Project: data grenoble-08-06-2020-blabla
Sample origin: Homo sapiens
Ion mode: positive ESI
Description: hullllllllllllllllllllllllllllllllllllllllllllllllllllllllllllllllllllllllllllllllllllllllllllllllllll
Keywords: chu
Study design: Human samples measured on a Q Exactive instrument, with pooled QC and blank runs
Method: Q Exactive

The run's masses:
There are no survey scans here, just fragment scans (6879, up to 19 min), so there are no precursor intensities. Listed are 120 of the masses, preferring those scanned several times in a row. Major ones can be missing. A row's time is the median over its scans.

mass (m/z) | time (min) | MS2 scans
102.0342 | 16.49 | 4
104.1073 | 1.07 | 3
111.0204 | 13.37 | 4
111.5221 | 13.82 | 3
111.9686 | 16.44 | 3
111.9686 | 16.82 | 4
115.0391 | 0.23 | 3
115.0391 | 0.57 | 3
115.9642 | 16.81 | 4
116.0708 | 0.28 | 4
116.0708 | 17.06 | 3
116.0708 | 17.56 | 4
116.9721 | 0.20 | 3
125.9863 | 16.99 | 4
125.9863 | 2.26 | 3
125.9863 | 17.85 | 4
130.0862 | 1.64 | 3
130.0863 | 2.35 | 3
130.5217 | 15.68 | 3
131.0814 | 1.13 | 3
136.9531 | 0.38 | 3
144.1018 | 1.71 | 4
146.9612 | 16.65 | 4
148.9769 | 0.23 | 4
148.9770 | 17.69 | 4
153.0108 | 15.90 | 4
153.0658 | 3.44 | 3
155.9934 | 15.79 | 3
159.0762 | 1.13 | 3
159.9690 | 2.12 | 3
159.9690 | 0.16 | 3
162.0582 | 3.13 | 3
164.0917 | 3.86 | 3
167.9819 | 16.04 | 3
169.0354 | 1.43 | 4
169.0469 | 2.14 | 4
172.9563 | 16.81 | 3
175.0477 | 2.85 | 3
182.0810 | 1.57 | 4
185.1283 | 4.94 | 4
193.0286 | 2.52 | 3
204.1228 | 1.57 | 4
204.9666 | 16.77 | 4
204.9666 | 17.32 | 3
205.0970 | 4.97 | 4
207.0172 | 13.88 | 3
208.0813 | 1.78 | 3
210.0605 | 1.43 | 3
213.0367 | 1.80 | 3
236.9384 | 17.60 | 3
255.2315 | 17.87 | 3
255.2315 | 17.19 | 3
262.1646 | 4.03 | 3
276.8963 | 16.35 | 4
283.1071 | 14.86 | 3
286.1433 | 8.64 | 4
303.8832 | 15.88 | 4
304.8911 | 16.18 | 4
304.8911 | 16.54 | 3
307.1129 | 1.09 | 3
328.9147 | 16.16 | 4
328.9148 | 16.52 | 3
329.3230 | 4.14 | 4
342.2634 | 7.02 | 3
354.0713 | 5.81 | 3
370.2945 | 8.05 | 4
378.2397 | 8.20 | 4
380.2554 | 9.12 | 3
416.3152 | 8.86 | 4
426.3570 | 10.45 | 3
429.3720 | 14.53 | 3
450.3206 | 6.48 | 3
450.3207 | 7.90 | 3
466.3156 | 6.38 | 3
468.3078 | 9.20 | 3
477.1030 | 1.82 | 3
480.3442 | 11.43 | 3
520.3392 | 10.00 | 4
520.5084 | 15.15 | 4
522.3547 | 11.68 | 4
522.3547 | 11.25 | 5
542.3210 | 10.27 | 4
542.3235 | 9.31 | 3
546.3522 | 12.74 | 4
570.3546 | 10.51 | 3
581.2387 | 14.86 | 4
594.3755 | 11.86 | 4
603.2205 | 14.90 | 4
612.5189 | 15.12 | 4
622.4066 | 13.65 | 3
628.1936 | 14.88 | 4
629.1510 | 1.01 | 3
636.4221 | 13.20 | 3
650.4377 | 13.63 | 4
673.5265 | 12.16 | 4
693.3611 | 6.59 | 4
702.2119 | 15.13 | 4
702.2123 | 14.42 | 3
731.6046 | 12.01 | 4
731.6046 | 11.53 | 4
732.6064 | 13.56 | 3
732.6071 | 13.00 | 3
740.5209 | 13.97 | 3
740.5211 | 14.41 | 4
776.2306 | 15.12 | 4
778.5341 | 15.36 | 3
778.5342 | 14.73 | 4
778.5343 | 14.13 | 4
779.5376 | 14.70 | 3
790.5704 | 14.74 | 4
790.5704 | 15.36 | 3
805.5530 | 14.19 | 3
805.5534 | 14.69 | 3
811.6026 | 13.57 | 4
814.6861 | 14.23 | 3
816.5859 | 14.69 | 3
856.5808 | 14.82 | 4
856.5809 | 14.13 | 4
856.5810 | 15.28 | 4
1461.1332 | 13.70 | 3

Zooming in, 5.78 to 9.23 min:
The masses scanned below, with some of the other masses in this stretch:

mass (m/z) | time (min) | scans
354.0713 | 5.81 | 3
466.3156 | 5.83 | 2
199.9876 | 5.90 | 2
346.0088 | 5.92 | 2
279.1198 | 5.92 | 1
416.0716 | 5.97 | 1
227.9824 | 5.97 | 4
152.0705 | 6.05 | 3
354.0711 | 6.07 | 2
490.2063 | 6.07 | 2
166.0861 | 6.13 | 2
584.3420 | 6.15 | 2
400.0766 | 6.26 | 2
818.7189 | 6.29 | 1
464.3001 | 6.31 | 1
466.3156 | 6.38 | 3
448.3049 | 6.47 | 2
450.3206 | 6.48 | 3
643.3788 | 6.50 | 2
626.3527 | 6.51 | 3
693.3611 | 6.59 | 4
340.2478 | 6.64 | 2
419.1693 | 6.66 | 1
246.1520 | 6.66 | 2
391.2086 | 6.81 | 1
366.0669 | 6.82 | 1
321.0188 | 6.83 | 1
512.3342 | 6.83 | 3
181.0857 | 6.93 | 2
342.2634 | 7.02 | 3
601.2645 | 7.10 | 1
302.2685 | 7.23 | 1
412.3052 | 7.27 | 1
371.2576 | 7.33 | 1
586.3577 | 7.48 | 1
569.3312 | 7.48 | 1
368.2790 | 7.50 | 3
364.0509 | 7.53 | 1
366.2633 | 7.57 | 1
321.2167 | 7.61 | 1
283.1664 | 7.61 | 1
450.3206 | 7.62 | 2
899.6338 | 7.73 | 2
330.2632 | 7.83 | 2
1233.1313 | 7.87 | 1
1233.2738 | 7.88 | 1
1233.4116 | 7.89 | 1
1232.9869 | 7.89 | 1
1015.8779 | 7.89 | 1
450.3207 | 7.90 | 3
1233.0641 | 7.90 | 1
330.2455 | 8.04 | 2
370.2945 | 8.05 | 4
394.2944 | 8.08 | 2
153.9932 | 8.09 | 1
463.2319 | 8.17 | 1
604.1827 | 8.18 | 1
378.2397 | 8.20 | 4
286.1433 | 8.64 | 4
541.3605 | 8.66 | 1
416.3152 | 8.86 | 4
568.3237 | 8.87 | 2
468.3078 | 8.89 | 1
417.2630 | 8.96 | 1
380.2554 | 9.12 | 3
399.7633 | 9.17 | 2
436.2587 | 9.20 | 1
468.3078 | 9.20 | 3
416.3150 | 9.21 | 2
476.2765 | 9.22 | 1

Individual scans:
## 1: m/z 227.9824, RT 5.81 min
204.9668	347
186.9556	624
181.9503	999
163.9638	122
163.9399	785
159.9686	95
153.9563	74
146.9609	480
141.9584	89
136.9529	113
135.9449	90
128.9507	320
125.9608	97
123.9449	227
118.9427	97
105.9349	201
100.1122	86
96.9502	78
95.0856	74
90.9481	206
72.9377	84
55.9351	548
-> Reads as inorganic or metal-containing ion. Estimated probability 0.80.

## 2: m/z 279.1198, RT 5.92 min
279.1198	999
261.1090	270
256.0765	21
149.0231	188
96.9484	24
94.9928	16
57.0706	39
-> Ion C13H20NaO5+, likely [M+Na]+ of C13H20O5; structure open.

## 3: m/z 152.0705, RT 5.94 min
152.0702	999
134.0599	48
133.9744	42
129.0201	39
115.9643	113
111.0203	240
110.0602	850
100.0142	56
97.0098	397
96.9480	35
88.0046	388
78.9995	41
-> [M+H]+ of C8H9NO2: Acetaminophen, CC(=O)Nc1ccc(O)cc1.

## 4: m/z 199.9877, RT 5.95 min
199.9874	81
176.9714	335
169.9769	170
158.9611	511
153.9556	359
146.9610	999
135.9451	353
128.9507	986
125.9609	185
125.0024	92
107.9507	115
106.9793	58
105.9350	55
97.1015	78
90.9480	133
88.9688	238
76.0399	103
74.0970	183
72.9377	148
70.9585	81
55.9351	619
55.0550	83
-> Reads as inorganic or metal-containing ion. Estimated probability 0.80.

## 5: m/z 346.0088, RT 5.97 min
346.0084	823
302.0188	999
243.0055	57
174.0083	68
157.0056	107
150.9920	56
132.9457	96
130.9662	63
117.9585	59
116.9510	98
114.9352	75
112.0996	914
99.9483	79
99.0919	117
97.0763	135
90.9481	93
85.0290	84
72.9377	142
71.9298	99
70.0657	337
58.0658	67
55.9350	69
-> Likely iron adduct ion: FeC10H14N2O8+. Estimated probability 0.67.

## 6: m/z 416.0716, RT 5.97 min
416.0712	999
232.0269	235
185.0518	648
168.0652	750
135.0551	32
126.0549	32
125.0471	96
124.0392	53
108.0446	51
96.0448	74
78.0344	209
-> Tentative composition C16H16F2N3O6S+. Estimated probability 0.83.
Assigned peaks: m/z 108.0446 C6H6NO+ | m/z 124.0392 C6H6NO2+ | m/z 125.0471 C6H7NO2+• | m/z 126.0549 C6H8NO2+ | m/z 135.0551 C7H7N2O+ | m/z 416.0712 precursor

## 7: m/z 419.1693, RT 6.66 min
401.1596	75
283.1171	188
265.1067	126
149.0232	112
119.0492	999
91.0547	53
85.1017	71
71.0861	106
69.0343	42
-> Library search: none. Formula: undetermined. By mass alone: 149.0232 C8H5O3+, 91.0547 C7H7+, 85.1017 C6H13+, 71.0861 C5H11+.

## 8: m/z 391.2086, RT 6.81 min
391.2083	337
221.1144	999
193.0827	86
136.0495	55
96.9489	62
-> The ion is C20H32NaO6+. Estimated probability 0.99.
Assigned peaks: m/z 221.1144 C11H18NaO3+ | m/z 391.2083 precursor

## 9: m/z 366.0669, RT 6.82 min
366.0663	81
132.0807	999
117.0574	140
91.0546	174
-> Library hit: Indapamide; C16H16ClN3O3S; [M+H]+; CC1Cc2ccccc2N1NC(=O)c1ccc(Cl)c(S(N)(=O)=O)c1. A positional isomer or stereoisomer could give the same spectrum.
Assigned peaks: m/z 91.0546 C7H7+ benzyl/tropylium | m/z 117.0574 C8H7N+• | m/z 132.0807 C9H10N+ (*N1c2ccccc2CC1C) | m/z 366.0663 precursor

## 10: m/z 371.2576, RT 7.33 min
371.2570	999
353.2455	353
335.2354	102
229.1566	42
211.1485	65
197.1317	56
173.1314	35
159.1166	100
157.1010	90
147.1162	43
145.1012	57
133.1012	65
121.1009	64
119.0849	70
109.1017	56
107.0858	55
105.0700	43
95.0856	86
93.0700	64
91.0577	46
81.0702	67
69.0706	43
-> The ion is C24H35O3+. Estimated probability 1.00.
Assigned peaks: m/z 69.0706 C5H9+ | m/z 81.0702 C6H9+ | m/z 93.0700 C7H9+ | m/z 95.0856 C7H11+ | m/z 105.0700 C8H9+ | m/z 107.0858 C8H11+ | m/z 109.1017 C8H13+ | m/z 119.0849 C9H11+ | m/z 121.1009 C9H13+ | m/z 133.1012 C10H13+ | m/z 145.1012 C11H13+ | m/z 147.1162 C11H15+ | m/z 157.1010 C12H13+ | m/z 159.1166 C12H15+ | m/z 211.1485 C16H19+ | m/z 371.2570 precursor

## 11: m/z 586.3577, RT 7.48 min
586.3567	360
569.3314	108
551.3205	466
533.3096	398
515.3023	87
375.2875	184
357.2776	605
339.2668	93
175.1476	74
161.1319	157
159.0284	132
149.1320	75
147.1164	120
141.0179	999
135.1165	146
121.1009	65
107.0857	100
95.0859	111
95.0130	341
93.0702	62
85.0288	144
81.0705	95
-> Ion C30H52NO10+, likely [M+NH4]+ of C30H48O10; structure open. Estimated probability 0.99.
Possible structures for C30H48O10 [M+NH4]+ (probability): chenodeoxycholoyl-24-O-(beta-glucuronate), CC(CCC(=O)OC1OC(C(=O)O)C(O)C(O)C1O)C1CCC2C3C(O)CC4CC(O)CCC4(C)C3CCC12C (13%) | CC(CCC(=O)O)C1CCC2C3C(O)CC4CC(OC(=O)C(O)C(O)C(O)C(O)C=O)CCC4(C)C3CCC12C (in silico) (5%) | hyodeoxycholate 6-O-(beta-glucuronate), CC(CCC(=O)O)C1CCC2C3CC(OC4OC(C(=O)O)C(O)C(O)C4O)C4CC(O)CCC4(C)C3CCC12C (4%) | hyodeoxycholoyl-24-O-(beta-glucuronate), CC(CCC(=O)OC1OC(C(=O)O)C(O)C(O)C1O)C1CCC2C3CC(O)C4CC(O)CCC4(C)C3CCC12C (3%) | other (75%)
Assigned peaks: m/z 81.0705 C6H9+ | m/z 85.0288 C4H5O2+ | m/z 93.0702 C7H9+ | m/z 95.0130 C5H3O2+ | m/z 95.0859 C7H11+ | m/z 107.0857 C8H11+ | m/z 121.1009 C9H13+ | m/z 135.1165 C10H15+ | m/z 141.0179 C6H5O4+ | m/z 147.1164 C11H15+ | m/z 149.1320 C11H17+ | m/z 159.0284 C6H7O5+ | m/z 161.1319 C12H17+ | m/z 175.1476 C13H19+ | m/z 515.3023 C30H43O7+ | m/z 586.3567 precursor

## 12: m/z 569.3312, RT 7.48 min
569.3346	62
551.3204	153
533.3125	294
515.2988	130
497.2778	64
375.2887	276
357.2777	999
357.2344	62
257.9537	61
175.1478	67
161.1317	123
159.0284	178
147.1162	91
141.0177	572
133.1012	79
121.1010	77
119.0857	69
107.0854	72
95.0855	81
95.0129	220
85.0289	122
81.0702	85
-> Elutes with scan 11, and together they fit one molecule, C30H48O10, as [M+NH4]+ there and [M+H]+ here. So this ion is probably C30H49O10+.

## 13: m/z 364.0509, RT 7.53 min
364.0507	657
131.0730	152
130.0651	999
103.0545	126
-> Tentatively dehydroindapamide, Cc1cc2ccccc2n1NC(=O)c1ccc(Cl)c(S(N)(=O)=O)c1 (C16H14ClN3O3S, [M+H]+). Estimated probability 0.54. Class: Benzene and substituted derivatives.
Possible structures for C16H14ClN3O3S [M+H]+ (probability): dehydroindapamide, Cc1cc2ccccc2n1NC(=O)c1ccc(Cl)c(S(N)(=O)=O)c1 (54%) | other (46%)
Assigned peaks: m/z 103.0545 C8H7+ | m/z 130.0651 C9H8N+ | m/z 131.0730 C9H9N+• | m/z 364.0507 precursor

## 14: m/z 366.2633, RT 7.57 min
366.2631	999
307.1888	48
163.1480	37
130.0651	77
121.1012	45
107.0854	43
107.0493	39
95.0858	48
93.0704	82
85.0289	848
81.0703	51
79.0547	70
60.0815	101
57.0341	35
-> A weak lead: CAR 14:3, C21H35NO4, [M+H]+. Estimated probability 0.67.
Assigned peaks: m/z 57.0341 C3H5O+ | m/z 60.0815 C3H10N+ | m/z 79.0547 C6H7+ | m/z 81.0703 C6H9+ | m/z 85.0289 C4H5O2+ | m/z 93.0704 C7H9+ | m/z 95.0858 C7H11+ | m/z 107.0493 C7H7O+ | m/z 107.0854 C8H11+ | m/z 121.1012 C9H13+ | m/z 130.0651 C9H8N+ | m/z 163.1480 C12H19+ | m/z 366.2631 precursor

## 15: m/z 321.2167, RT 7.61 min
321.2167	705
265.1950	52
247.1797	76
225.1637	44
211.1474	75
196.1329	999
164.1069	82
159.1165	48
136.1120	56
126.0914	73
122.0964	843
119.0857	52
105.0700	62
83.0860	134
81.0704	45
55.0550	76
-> Ion C18H29N2O3+, likely [M+H]+ of C18H28N2O3; structure open. Estimated probability 0.82.
Assigned peaks: m/z 55.0550 C4H7+ | m/z 81.0704 C6H9+ | m/z 83.0860 C6H11+ | m/z 105.0700 C8H9+ | m/z 119.0857 C9H11+ | m/z 122.0964 C8H12N+ | m/z 126.0914 C7H12NO+ | m/z 136.1120 C9H14N+ | m/z 159.1165 C12H15+ | m/z 164.1069 C10H14NO+ | m/z 196.1329 C11H18NO2+ | m/z 225.1637 C17H21+ | m/z 321.2167 precursor

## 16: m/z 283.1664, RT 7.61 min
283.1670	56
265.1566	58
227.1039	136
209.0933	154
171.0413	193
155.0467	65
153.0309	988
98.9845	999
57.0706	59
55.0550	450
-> Ion C12H28O5P+, likely [M+H]+ of C12H27O5P; structure open. Estimated probability 0.96. Class: Organic phosphoric acids and derivatives.
Possible structures for C12H27O5P [M+H]+ (probability): dibutyl 3-hydroxybutyl phosphate, CCCCOP(=O)(OCCCC)OCCC(C)O (7%) | CCCCOP(=O)(OCCCC)OCC(O)CC (in silico) (4%) | other (89%)
Assigned peaks: m/z 55.0550 C4H7+ | m/z 57.0706 C4H9+ | m/z 98.9845 H4O4P+ | m/z 153.0309 C4H10O4P+ | m/z 155.0467 C4H12O4P+ | m/z 171.0413 C4H12O5P+ | m/z 209.0933 C8H18O4P+ loss of C4H10O | m/z 227.1039 C8H20O5P+ loss of C4H8 | m/z 265.1566 C12H26O4P+ loss of H2O | m/z 283.1670 precursor

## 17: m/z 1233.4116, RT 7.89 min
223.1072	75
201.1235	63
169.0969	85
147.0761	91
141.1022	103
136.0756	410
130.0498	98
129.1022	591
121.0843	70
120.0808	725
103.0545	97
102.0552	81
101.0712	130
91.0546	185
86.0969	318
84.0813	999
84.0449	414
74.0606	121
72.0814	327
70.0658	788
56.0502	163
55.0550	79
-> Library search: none. Formula: undetermined. By mass alone: 141.1022 C7H13N2O+, 136.0756 C8H10NO+, 130.0498 C5H8NO3+, 129.1022 C6H13N2O+, 120.0808 C8H10N+, 103.0545 C8H7+, 102.0552 C4H8NO2+, 101.0712 C4H9N2O+, 91.0546 C7H7+, 86.0969 C5H12N+, 84.0813 C5H10N+, 84.0449 C4H6NO+, 74.0606 C3H8NO+, 72.0814 C4H10N+. Possible markers: 136.0756 (tyrosine immonium), 120.0808 (phenylalanine immonium), 91.0546 (benzyl or tropylium).

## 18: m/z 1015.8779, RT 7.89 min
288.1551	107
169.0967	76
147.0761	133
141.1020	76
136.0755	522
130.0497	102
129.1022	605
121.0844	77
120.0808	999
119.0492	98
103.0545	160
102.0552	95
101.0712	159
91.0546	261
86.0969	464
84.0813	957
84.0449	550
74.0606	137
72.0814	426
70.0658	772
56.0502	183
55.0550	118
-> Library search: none. Formula: undetermined. By mass alone: 136.0755 C8H10NO+, 130.0497 C5H8NO3+, 129.1022 C6H13N2O+, 120.0808 C8H10N+, 103.0545 C8H7+, 102.0552 C4H8NO2+, 101.0712 C4H9N2O+, 91.0546 C7H7+, 86.0969 C5H12N+, 84.0813 C5H10N+, 84.0449 C4H6NO+, 74.0606 C3H8NO+, 72.0814 C4H10N+, 70.0658 C4H8N+. Possible markers: 136.0755 (tyrosine immonium), 120.0808 (phenylalanine immonium), 91.0546 (benzyl or tropylium).

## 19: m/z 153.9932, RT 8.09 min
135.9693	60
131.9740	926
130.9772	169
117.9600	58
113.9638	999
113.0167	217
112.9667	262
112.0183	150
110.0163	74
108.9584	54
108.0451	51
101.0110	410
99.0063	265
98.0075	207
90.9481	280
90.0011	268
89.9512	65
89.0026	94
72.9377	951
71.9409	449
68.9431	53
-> Reads as inorganic or metal-containing ion. Estimated probability 0.80.

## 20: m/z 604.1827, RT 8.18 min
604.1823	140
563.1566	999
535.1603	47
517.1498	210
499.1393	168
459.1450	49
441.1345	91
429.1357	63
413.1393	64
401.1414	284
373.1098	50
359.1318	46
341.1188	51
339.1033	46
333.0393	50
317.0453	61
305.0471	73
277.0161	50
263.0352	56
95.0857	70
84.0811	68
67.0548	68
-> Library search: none. Formula: undetermined. By mass alone: 95.0857 C7H11+, 84.0811 C5H10N+, 67.0548 C5H7+.

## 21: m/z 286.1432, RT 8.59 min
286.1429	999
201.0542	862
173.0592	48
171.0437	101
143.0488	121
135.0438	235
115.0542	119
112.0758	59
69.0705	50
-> The ion is C17H20NO3+. Estimated probability 1.00. Class: Benzodioxoles.
Assigned peaks: m/z 69.0705 C5H9+ | m/z 112.0758 C6H10NO+ | m/z 115.0542 C9H7+ | m/z 135.0438 C8H7O2+ | m/z 143.0488 C10H7O+ | m/z 171.0437 C11H7O2+ | m/z 173.0592 C11H9O2+ | m/z 201.0542 C12H9O3+ loss of C5H11N | m/z 286.1429 precursor

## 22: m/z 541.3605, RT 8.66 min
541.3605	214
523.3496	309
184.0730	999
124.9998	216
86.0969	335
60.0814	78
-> [M+NH4]+ of PC 17:0, C25H50NO8P. Estimated probability 0.92.
Assigned peaks: m/z 60.0814 C3H10N+ | m/z 86.0969 C5H12N+ | m/z 124.9998 C2H6O4P+ | m/z 184.0730 C5H15NO4P+ | m/z 541.3605 precursor

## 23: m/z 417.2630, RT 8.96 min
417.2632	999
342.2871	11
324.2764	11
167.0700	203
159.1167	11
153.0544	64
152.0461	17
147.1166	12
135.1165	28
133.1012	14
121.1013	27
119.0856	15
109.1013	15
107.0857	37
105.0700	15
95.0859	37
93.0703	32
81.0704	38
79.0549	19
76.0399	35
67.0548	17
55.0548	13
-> Ion C25H37O5+, likely [M+H]+ of C25H36O5; structure open. Estimated probability 0.75.
Assigned peaks: m/z 55.0548 C4H7+ | m/z 67.0548 C5H7+ | m/z 79.0549 C6H7+ | m/z 81.0704 C6H9+ | m/z 93.0703 C7H9+ | m/z 95.0859 C7H11+ | m/z 105.0700 C8H9+ | m/z 107.0857 C8H11+ | m/z 109.1013 C8H13+ | m/z 119.0856 C9H11+ | m/z 121.1013 C9H13+ | m/z 133.1012 C10H13+ | m/z 135.1165 C10H15+ | m/z 147.1166 C11H15+ | m/z 153.0544 C8H9O3+ | m/z 159.1167 C12H15+ | m/z 167.0700 C9H11O3+ | m/z 417.2632 precursor

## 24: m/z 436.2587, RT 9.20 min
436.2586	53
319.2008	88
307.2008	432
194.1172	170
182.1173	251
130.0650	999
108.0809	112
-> Ion C26H34N3O3+, likely [M+H]+ of C26H33N3O3; structure open. Estimated probability 0.76.
Possible structures for C26H33N3O3 [M+H]+ (probability): COc1ccc(N2CCC(C=O)(CCCNCc3c[nH]c4ccccc34)CC2)cc1OC (13%) | other (87%)
Assigned peaks: m/z 108.0809 C7H10N+ | m/z 130.0650 C9H8N+ | m/z 182.1173 C10H16NO2+ | m/z 194.1172 C11H16NO2+ | m/z 436.2586 precursor

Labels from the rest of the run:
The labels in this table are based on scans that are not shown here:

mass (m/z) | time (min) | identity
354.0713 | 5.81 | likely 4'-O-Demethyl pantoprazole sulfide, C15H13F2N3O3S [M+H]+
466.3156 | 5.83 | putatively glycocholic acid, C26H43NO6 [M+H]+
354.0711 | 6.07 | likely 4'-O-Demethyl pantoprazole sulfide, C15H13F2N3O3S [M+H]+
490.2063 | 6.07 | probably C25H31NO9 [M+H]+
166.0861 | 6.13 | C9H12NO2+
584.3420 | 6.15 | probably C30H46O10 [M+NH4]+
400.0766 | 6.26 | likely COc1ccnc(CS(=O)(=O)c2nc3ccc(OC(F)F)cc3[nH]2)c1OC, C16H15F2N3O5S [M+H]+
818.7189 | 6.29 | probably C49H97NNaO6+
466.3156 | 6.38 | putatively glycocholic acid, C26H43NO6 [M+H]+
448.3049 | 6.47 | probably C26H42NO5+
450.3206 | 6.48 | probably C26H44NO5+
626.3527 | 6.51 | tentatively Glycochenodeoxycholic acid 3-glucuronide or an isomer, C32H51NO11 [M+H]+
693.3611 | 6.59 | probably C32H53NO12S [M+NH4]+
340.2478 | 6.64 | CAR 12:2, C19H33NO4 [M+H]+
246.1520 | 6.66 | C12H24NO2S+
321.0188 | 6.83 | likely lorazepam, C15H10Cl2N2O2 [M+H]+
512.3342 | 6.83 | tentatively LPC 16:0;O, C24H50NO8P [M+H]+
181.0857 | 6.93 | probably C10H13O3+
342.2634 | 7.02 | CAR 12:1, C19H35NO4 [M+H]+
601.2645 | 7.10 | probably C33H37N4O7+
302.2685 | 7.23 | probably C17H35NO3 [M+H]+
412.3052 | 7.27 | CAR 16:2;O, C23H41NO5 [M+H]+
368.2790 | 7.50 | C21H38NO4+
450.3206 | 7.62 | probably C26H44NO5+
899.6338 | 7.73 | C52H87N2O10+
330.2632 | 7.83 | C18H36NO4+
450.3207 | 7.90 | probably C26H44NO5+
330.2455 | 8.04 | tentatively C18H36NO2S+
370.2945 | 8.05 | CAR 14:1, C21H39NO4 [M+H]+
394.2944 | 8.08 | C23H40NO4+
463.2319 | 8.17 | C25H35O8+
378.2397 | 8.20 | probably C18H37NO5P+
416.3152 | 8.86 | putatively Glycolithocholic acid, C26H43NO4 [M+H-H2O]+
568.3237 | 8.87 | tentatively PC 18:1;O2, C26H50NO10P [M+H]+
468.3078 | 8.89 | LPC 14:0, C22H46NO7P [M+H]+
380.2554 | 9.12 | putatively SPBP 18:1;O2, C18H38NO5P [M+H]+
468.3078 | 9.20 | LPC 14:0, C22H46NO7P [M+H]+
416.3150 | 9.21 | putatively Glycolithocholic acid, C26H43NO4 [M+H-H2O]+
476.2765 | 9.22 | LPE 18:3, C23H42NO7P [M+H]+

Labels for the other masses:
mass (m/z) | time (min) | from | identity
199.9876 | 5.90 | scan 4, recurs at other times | probably an inorganic or metal-containing ion (perhaps background, or a peak's tail)
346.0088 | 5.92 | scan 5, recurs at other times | probably an iron adduct ion (perhaps background, or a peak's tail)
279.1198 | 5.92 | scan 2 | probably C13H20O5 [M+Na]+
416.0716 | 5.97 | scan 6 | tentatively C16H16F2N3O6S+
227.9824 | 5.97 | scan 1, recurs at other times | probably an inorganic or metal-containing ion (perhaps background, or a peak's tail)
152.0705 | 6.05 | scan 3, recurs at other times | likely Acetaminophen, C8H9NO2 [M+H]+ (perhaps background, or a peak's tail)
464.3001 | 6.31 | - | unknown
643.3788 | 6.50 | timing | probably [M+NH4]+ of the molecule that gives 626.3527 (tentatively Glycochenodeoxycholic acid 3-glucuronide or an isomer)
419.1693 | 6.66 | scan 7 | unknown
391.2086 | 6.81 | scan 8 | C20H32NaO6+
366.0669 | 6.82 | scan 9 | putatively Indapamide, C16H16ClN3O3S [M+H]+
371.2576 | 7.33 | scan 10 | C24H35O3+
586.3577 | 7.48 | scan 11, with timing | probably [M+NH4]+ of the molecule that gives 569.3312 (C30H48O10)
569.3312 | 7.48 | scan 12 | probably C30H48O10 [M+H]+
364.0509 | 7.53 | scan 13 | tentatively dehydroindapamide, C16H14ClN3O3S [M+H]+
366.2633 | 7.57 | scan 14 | tentatively CAR 14:3, C21H35NO4 [M+H]+
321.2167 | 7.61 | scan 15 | probably C18H28N2O3 [M+H]+
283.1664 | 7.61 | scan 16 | probably C12H27O5P [M+H]+
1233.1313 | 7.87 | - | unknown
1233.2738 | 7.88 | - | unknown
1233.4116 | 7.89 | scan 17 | unknown
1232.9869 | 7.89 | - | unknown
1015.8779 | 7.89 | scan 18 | unknown
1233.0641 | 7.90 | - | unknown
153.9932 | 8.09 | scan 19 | probably an inorganic or metal-containing ion
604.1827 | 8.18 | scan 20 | unknown
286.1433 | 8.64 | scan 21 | C17H20NO3+
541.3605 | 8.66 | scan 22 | PC 17:0, C25H50NO8P [M+NH4]+
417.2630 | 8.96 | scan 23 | probably C25H36O5 [M+H]+
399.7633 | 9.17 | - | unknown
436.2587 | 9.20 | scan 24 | probably C26H33N3O3 [M+H]+

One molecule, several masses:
- At 6.51 min, 2 masses probably come from one molecule, tentatively Glycochenodeoxycholic acid 3-glucuronide or an isomer (C32H51NO11): 626.3527 [M+H]+ and 643.3788 [M+NH4]+.
- At 7.48 min, 2 masses probably come from one molecule, C30H48O10: 569.3312 [M+H]+ and 586.3577 [M+NH4]+.